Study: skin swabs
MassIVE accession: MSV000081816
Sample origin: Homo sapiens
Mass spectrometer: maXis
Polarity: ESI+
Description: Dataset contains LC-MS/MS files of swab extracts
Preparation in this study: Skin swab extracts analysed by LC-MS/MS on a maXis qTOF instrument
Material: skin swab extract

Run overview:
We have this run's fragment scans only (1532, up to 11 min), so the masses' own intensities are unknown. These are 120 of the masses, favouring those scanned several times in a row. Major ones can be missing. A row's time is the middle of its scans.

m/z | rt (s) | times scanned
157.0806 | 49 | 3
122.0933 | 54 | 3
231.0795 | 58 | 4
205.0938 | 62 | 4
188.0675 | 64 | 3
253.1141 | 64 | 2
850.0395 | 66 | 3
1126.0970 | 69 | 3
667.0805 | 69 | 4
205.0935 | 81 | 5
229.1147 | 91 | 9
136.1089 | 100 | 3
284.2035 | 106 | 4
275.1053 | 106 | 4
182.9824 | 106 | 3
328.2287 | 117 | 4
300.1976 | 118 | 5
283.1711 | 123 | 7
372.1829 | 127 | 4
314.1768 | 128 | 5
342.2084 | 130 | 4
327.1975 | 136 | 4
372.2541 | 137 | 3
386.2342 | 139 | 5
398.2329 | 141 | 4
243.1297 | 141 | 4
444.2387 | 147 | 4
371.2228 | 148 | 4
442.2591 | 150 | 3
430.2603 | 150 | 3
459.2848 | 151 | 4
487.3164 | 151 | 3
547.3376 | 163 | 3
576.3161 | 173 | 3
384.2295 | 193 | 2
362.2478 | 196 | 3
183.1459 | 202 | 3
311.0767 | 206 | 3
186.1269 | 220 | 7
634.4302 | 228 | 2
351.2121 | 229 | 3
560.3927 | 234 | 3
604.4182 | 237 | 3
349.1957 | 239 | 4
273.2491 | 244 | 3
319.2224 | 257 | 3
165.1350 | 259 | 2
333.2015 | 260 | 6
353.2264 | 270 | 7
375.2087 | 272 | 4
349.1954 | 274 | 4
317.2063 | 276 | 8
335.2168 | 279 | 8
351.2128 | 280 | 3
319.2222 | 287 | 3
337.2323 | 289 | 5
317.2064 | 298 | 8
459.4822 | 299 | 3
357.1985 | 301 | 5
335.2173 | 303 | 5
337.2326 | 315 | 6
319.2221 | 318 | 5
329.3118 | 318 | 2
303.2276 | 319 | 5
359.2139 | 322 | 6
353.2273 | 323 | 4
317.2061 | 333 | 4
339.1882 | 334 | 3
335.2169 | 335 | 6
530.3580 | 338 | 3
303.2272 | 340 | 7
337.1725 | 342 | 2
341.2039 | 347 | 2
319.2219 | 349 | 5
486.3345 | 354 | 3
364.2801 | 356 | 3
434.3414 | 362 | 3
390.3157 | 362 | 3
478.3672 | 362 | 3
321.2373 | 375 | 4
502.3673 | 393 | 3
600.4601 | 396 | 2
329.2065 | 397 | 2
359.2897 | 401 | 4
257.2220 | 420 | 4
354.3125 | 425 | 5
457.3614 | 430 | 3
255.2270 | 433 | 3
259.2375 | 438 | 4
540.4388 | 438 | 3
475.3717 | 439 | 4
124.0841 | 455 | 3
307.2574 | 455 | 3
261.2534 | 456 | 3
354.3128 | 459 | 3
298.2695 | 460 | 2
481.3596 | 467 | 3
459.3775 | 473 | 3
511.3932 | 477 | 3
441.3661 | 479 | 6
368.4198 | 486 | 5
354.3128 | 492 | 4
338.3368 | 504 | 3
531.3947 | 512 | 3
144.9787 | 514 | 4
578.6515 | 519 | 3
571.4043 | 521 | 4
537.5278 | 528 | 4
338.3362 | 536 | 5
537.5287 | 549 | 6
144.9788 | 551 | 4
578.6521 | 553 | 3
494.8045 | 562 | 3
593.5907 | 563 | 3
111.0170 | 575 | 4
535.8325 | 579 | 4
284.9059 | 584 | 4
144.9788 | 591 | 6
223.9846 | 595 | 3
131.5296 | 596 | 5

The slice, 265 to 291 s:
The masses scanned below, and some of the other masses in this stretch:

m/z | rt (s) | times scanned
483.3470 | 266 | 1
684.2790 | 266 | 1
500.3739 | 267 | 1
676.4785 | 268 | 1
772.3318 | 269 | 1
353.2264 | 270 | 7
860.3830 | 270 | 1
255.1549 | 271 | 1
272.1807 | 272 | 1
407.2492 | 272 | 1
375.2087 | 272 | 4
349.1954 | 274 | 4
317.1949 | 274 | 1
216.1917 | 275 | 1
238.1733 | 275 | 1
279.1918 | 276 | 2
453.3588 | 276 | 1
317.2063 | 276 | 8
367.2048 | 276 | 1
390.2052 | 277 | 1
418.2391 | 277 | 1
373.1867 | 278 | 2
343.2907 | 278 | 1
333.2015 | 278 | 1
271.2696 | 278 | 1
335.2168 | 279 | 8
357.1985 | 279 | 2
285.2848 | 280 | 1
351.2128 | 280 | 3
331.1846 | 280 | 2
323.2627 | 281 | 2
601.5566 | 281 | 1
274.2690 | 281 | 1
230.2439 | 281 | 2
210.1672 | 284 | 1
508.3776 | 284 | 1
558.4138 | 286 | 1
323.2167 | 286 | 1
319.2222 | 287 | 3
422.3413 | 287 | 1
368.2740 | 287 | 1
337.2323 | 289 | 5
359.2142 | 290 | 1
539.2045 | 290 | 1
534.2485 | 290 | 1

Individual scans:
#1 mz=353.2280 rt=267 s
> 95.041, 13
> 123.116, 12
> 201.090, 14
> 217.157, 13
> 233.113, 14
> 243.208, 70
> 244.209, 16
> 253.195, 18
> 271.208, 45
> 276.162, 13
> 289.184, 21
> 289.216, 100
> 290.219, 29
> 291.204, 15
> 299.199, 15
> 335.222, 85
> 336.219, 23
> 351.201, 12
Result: Ion C20H33O5+, likely [M+H]+ of C20H32O5; structure open. A better scan would help confirm this.
Peak formulas, by exact mass:
335.222: C20H31O4+ (H2O lost)
299.199: C20H27O2+ (3 H2O lost)
289.216: C19H29O2+ (CH2O2 + H2O lost)
271.208: C19H27O+
253.195: C19H25+
243.208: C18H27+
217.157: C15H21O+
123.116: C9H15+

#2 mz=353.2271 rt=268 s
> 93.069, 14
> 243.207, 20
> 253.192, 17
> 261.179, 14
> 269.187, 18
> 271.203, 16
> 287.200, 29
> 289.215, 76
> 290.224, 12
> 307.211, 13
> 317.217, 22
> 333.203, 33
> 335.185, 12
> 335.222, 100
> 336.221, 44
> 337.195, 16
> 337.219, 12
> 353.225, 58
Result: Tentative composition C20H31O5+. What was isolated is the M+2 isotope of that ion.

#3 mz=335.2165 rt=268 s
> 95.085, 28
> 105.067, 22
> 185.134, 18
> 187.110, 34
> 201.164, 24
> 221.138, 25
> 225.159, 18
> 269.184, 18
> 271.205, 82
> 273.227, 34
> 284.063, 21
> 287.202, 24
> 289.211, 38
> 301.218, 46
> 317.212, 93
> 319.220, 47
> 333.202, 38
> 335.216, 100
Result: Tentative composition C20H29O4+. What was isolated is the M+2 isotope of that ion.

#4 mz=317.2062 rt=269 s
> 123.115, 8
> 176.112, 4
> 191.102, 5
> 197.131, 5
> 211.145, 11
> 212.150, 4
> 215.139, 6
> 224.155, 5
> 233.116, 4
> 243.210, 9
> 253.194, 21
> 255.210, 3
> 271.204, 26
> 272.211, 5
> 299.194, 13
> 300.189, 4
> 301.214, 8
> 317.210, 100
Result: Tentative composition C15H29N2O5+. This spectrum alone may not be enough to confirm it.
Peak formulas, by exact mass:
317.210: C15H29N2O5+ (precursor)
299.194: C15H27N2O4+ (H2O lost)
271.204: C14H27N2O3+ (CH2O2 lost)
253.194: C14H25N2O2+ (CH2O2 + H2O lost)
215.139: C10H19N2O3+
211.145: C11H19N2O2+
191.102: C7H15N2O4+

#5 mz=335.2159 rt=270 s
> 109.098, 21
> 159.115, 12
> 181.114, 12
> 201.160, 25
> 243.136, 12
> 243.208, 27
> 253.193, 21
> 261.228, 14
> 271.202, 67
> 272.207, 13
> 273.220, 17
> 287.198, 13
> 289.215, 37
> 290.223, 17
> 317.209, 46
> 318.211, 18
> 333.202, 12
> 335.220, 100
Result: Neutral losses: CH2O2 + H2O to 271.202. Tentative formulas, best first: C15H31N2O6+ 0.41. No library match.

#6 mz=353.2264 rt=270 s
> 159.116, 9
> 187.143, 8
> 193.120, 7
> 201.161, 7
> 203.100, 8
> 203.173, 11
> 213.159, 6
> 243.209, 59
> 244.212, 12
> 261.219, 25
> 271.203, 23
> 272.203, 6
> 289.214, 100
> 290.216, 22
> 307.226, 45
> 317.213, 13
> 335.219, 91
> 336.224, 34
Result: Tentative composition C20H31O5+. What was isolated is the M+2 isotope of that ion.

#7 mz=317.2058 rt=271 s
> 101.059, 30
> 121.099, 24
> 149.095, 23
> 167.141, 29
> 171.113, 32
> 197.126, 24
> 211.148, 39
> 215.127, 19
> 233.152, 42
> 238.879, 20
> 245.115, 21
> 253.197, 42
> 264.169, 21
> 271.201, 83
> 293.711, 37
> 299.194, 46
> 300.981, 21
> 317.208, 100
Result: Neutral losses: H2O to 299.194, CH2O2 to 271.201. Tentative formulas, best first: C15H29N2O5+ 0.64. Top candidate: [M+H]+ of C15H28N2O5. If C15H29N2O5+: fragment formulas: 299.194 C15H27N2O4+, 271.201 C14H27N2O3+, 245.115 C10H17N2O5+, 215.127 C11H19O4+, 197.126 C10H17N2O2+, 171.113 C8H15N2O2+, 149.095 C10H13O+, 121.099 C9H13+, 101.059 C5H9O2+. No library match.

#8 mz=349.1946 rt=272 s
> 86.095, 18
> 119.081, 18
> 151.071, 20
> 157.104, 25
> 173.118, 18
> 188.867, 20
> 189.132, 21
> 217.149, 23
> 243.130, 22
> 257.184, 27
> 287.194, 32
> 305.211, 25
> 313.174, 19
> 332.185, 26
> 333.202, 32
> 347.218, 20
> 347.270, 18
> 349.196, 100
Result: Neutral losses: 2 H2O to 313.174. Low-mass fragments fit 86.095 C5H12N+. Possible markers: 86.095 (leucine or isoleucine immonium). Formula: undetermined. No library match.

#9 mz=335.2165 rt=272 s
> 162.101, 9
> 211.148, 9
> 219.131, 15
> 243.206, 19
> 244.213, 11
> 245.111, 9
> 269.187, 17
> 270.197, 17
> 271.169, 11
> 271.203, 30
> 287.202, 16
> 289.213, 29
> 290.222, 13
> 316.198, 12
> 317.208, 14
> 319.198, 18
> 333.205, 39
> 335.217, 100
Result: Neutral losses: H2O to 317.208, CH2O2 to 289.213. Tentative formulas, best first: C15H31N2O6+ 0.58. Top candidate: [M+H]+ of C15H30N2O6. If C15H31N2O6+: peaks explained: 317.208 C15H29N2O5+, 289.213 C14H29N2O4+, 271.203 C14H27N2O3+, 269.187 C14H25N2O3+, 243.206 C13H27N2O2+, 219.131 C9H19N2O4+. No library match.

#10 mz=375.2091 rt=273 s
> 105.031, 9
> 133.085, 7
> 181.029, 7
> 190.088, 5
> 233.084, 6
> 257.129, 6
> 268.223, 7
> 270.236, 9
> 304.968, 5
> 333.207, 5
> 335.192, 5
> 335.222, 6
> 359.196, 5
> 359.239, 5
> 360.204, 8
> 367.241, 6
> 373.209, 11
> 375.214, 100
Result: Appears at about the same time as scan 1, and the two masses fit one molecule, C20H32O5, as [M+H]+ there and [M+Na]+ here. So this ion is probably C20H32NaO5+.

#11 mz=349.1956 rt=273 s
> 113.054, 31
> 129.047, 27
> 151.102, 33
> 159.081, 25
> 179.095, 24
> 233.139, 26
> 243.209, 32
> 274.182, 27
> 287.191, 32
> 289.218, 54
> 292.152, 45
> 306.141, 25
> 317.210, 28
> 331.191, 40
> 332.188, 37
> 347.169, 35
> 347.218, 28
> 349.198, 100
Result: Formula: undetermined. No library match.

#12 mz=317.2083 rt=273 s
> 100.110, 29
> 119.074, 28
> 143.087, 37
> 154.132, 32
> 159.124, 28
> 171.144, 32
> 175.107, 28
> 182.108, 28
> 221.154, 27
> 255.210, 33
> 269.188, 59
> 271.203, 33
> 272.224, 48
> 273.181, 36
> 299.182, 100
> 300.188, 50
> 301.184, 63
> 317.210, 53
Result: Tentative composition C20H29O3+. A better scan would help confirm this. Some main peaks are unassigned, so the spectrum may be mixed.

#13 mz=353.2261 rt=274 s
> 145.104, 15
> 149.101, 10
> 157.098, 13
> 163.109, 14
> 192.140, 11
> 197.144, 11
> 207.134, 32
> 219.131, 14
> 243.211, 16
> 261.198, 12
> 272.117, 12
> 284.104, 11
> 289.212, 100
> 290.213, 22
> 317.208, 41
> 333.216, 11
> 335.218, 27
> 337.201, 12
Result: Neutral losses: H2O to 335.218, CH2O2 + H2O to 289.212. Formula: undetermined. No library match.

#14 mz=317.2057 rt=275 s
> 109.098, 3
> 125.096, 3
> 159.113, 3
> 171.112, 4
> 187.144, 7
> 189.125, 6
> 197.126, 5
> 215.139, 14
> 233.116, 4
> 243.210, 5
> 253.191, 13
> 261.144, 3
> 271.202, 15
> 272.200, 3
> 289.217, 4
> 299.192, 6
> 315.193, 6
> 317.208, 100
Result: Tentative composition C15H29N2O5+. This spectrum alone may not be enough to confirm it.
Peak formulas, by exact mass:
317.208: C15H29N2O5+ (precursor)
271.202: C14H27N2O3+ (CH2O2 lost)
261.144: C11H21N2O5+ (C4H8 lost)
253.191: C14H25N2O2+ (CH2O2 + H2O lost)
215.139: C10H19N2O3+
189.125: C8H17N2O3+
187.144: C9H19N2O2+
171.112: C8H15N2O2+
159.113: C7H15N2O2+
125.096: C8H13O+

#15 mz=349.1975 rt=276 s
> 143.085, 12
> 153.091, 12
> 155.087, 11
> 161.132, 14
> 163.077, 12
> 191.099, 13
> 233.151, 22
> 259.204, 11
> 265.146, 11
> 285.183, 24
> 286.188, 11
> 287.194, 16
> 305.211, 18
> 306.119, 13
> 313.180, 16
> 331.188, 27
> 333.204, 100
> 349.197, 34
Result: The ion is C20H29O5+. A better scan would help confirm this.
Peak formulas, by exact mass:
349.197: C20H29O5+ (precursor)
331.188: C20H27O4+ (H2O lost)
313.180: C20H25O3+ (2 H2O lost)
305.211: C19H29O3+ (CO2 lost)
285.183: C19H25O2+ (CH2O2 + H2O lost)
265.146: C15H21O4+ (C5H8O lost)
259.204: C18H27O+ (C2H2O4 lost)
233.151: C15H21O2+
163.077: C10H11O2+
161.132: C12H17+
153.091: C9H13O2+
143.085: C11H11+

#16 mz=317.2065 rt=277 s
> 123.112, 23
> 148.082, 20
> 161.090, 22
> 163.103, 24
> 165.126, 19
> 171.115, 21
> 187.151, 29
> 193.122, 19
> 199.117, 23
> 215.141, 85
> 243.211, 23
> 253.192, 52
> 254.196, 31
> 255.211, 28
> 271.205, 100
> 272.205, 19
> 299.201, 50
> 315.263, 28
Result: Neutral losses: CH2O2 + H2O to 253.192. Tentative formulas, best first: C18H30NaO3+ 0.11. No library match.

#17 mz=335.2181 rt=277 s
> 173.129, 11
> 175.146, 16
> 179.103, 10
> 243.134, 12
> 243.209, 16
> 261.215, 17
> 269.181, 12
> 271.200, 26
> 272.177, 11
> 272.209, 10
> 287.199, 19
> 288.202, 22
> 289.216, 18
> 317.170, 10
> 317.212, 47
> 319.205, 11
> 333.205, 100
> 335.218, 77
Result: The ion is C20H31O4+. A better scan would help confirm this.

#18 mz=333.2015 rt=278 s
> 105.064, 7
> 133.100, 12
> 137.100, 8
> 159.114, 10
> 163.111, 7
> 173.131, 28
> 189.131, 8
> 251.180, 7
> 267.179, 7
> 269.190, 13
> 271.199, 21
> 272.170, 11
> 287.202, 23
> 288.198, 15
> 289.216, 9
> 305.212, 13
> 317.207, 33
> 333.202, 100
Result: The ion is C20H29O4+. A better scan would help confirm this.

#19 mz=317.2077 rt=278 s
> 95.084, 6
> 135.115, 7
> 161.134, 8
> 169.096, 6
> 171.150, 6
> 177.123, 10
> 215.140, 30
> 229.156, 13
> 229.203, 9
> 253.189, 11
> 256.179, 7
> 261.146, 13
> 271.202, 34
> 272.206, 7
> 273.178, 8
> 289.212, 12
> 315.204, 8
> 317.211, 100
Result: The ion is C20H29O3+. A better scan would help confirm this.

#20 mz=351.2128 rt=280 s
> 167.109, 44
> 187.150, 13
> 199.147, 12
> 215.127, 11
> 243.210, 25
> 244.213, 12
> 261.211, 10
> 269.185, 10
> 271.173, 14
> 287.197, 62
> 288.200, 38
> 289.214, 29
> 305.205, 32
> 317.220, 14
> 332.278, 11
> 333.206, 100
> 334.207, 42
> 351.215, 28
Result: The ion is C20H31O5+. A better scan would help confirm this.
Peak formulas, by exact mass:
351.215: C20H31O5+ (precursor)
333.206: C20H29O4+ (H2O lost)
289.214: C19H29O2+ (CH2O3 lost)
287.197: C19H27O2+ (CH2O2 + H2O lost)
243.210: C18H27+
215.127: C11H19O4+
199.147: C15H19+

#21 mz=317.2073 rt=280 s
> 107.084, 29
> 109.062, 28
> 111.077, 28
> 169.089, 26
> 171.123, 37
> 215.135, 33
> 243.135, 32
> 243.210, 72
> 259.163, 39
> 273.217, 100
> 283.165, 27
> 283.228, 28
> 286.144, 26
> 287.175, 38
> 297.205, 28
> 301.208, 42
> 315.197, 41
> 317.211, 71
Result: Tentative composition C20H29O3+. A better scan would help confirm this. Some main peaks are unassigned, so the spectrum may be mixed.

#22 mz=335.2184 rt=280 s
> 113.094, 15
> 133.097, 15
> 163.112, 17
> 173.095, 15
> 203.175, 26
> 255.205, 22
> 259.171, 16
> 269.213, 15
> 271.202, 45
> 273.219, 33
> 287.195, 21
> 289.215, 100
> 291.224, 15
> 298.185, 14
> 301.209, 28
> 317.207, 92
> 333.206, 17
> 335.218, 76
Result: The ion is C20H31O4+. A better scan would help confirm this.

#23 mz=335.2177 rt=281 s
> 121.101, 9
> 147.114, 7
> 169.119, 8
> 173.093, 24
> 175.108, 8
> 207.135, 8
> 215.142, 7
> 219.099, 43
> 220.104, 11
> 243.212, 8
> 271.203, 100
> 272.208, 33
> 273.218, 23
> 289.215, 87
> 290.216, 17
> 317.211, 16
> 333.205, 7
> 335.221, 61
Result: Ion C20H31O4+, likely [M+H]+ of C20H30O4; structure open. A better scan would help confirm this.
Peak formulas, by exact mass:
335.221: C20H31O4+ (precursor)
317.211: C20H29O3+ (H2O lost)
289.215: C19H29O2+ (CH2O2 lost)
273.218: C19H29O+ (CH2O3 lost)
271.203: C19H27O+ (CH2O2 + H2O lost)
243.212: C18H27+ (C2H4O4 lost)
215.142: C15H19O+
121.101: C9H13+

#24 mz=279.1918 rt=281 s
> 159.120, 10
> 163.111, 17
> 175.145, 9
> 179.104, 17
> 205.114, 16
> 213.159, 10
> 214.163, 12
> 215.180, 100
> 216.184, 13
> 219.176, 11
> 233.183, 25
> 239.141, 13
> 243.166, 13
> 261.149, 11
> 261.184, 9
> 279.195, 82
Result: The ion is C17H27O3+. A better scan would help confirm this.

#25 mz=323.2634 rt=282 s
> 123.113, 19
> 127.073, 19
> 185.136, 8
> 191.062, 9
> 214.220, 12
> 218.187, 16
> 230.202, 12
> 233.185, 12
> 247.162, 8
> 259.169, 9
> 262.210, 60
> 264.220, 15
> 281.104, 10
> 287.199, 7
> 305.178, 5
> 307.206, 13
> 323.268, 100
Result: The ion is C17H36N2NaO2+. Another ion of the same compound would help confirm this.

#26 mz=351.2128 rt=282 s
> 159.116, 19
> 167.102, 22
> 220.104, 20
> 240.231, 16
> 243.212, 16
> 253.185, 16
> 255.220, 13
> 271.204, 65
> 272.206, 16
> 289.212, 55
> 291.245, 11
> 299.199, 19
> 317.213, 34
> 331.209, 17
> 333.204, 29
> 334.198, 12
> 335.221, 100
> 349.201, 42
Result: Tentative composition C20H31O5+. A better scan would help confirm this.

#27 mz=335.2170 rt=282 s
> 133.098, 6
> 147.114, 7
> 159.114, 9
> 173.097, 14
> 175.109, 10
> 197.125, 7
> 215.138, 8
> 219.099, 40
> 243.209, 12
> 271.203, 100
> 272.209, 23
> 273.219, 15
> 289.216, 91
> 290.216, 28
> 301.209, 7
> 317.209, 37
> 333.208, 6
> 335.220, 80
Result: Neutral losses: H2O to 317.209, CH2O2 + H2O to 271.203. Formula: undetermined. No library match.

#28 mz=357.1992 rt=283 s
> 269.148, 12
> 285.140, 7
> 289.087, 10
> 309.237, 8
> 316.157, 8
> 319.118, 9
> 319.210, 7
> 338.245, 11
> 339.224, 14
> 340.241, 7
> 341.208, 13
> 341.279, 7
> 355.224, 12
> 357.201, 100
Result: Appears at about the same time as scan 23, and the two masses fit one molecule, C20H30O4, as [M+H]+ there and [M+Na]+ here. That would make the ion C20H30NaO4+.

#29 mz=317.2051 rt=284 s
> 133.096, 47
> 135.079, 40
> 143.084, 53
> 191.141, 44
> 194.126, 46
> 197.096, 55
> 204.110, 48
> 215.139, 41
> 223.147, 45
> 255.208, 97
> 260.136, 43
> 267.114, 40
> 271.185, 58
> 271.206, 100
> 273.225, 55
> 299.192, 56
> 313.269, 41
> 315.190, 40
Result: Tentative composition C15H29N2O5+. This spectrum alone may not be enough to confirm it.

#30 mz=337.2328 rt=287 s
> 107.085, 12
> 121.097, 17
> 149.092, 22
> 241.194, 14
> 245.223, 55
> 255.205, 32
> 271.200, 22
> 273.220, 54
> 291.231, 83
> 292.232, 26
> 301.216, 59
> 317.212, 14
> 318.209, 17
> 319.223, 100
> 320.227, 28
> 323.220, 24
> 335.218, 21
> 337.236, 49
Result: Tentative composition C20H33O4+.
Peak formulas, by exact mass:
337.236: C20H33O4+ (precursor)
323.220: C19H31O4+ (CH2 lost)
319.223: C20H31O3+ (H2O lost)
301.216: C20H29O2+ (2 H2O lost)
291.231: C19H31O2+ (CH2O2 lost)
273.220: C19H29O+ (CH2O2 + H2O lost)
245.223: C18H29+ (C2H4O4 lost)
241.194: C18H25+
107.085: C8H11+

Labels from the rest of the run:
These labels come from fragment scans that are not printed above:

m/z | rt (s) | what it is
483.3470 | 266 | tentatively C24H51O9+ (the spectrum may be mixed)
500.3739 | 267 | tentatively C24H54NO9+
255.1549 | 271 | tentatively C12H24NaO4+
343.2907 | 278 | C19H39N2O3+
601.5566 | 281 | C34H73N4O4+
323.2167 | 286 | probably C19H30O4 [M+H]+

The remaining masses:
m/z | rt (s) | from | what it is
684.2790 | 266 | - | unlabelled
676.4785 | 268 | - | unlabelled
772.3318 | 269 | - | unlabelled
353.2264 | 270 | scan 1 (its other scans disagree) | probably C20H32O5 [M+H]+
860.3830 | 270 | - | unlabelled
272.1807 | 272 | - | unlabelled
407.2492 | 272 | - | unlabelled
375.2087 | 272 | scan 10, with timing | probably [M+Na]+ of the molecule that gives 353.2264 (C20H32O5)
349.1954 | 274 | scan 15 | probably C20H29O5+
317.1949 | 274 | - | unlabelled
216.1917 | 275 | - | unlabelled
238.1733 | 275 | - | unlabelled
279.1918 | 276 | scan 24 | probably C17H27O3+
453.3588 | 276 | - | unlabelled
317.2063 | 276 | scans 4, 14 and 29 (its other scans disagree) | tentatively C15H29N2O5+
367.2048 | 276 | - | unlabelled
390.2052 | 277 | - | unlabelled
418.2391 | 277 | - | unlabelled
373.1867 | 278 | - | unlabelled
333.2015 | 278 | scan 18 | probably C20H29O4+
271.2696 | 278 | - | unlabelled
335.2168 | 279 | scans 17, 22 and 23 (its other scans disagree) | probably C20H30O4 [M+H]+
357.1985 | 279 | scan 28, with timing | probably [M+Na]+ of the molecule that gives 335.2168 (C20H30O4)
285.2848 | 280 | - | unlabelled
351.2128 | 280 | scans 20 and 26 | probably C20H31O5+
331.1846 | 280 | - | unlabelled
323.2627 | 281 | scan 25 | probably C17H36N2NaO2+
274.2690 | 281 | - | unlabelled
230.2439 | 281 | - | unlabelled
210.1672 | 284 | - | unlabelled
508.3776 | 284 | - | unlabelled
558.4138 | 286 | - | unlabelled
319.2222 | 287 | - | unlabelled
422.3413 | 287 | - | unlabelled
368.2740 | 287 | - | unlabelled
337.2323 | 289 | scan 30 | tentatively C20H33O4+
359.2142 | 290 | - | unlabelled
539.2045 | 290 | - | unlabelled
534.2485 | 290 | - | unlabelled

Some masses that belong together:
- At 270 s, 2 masses probably come from one molecule, C20H32O5: 353.2264 [M+H]+ and 375.2087 [M+Na]+.
- At 279 s, 2 masses probably come from one molecule, C20H30O4: 335.2168 [M+H]+ and 357.1985 [M+Na]+.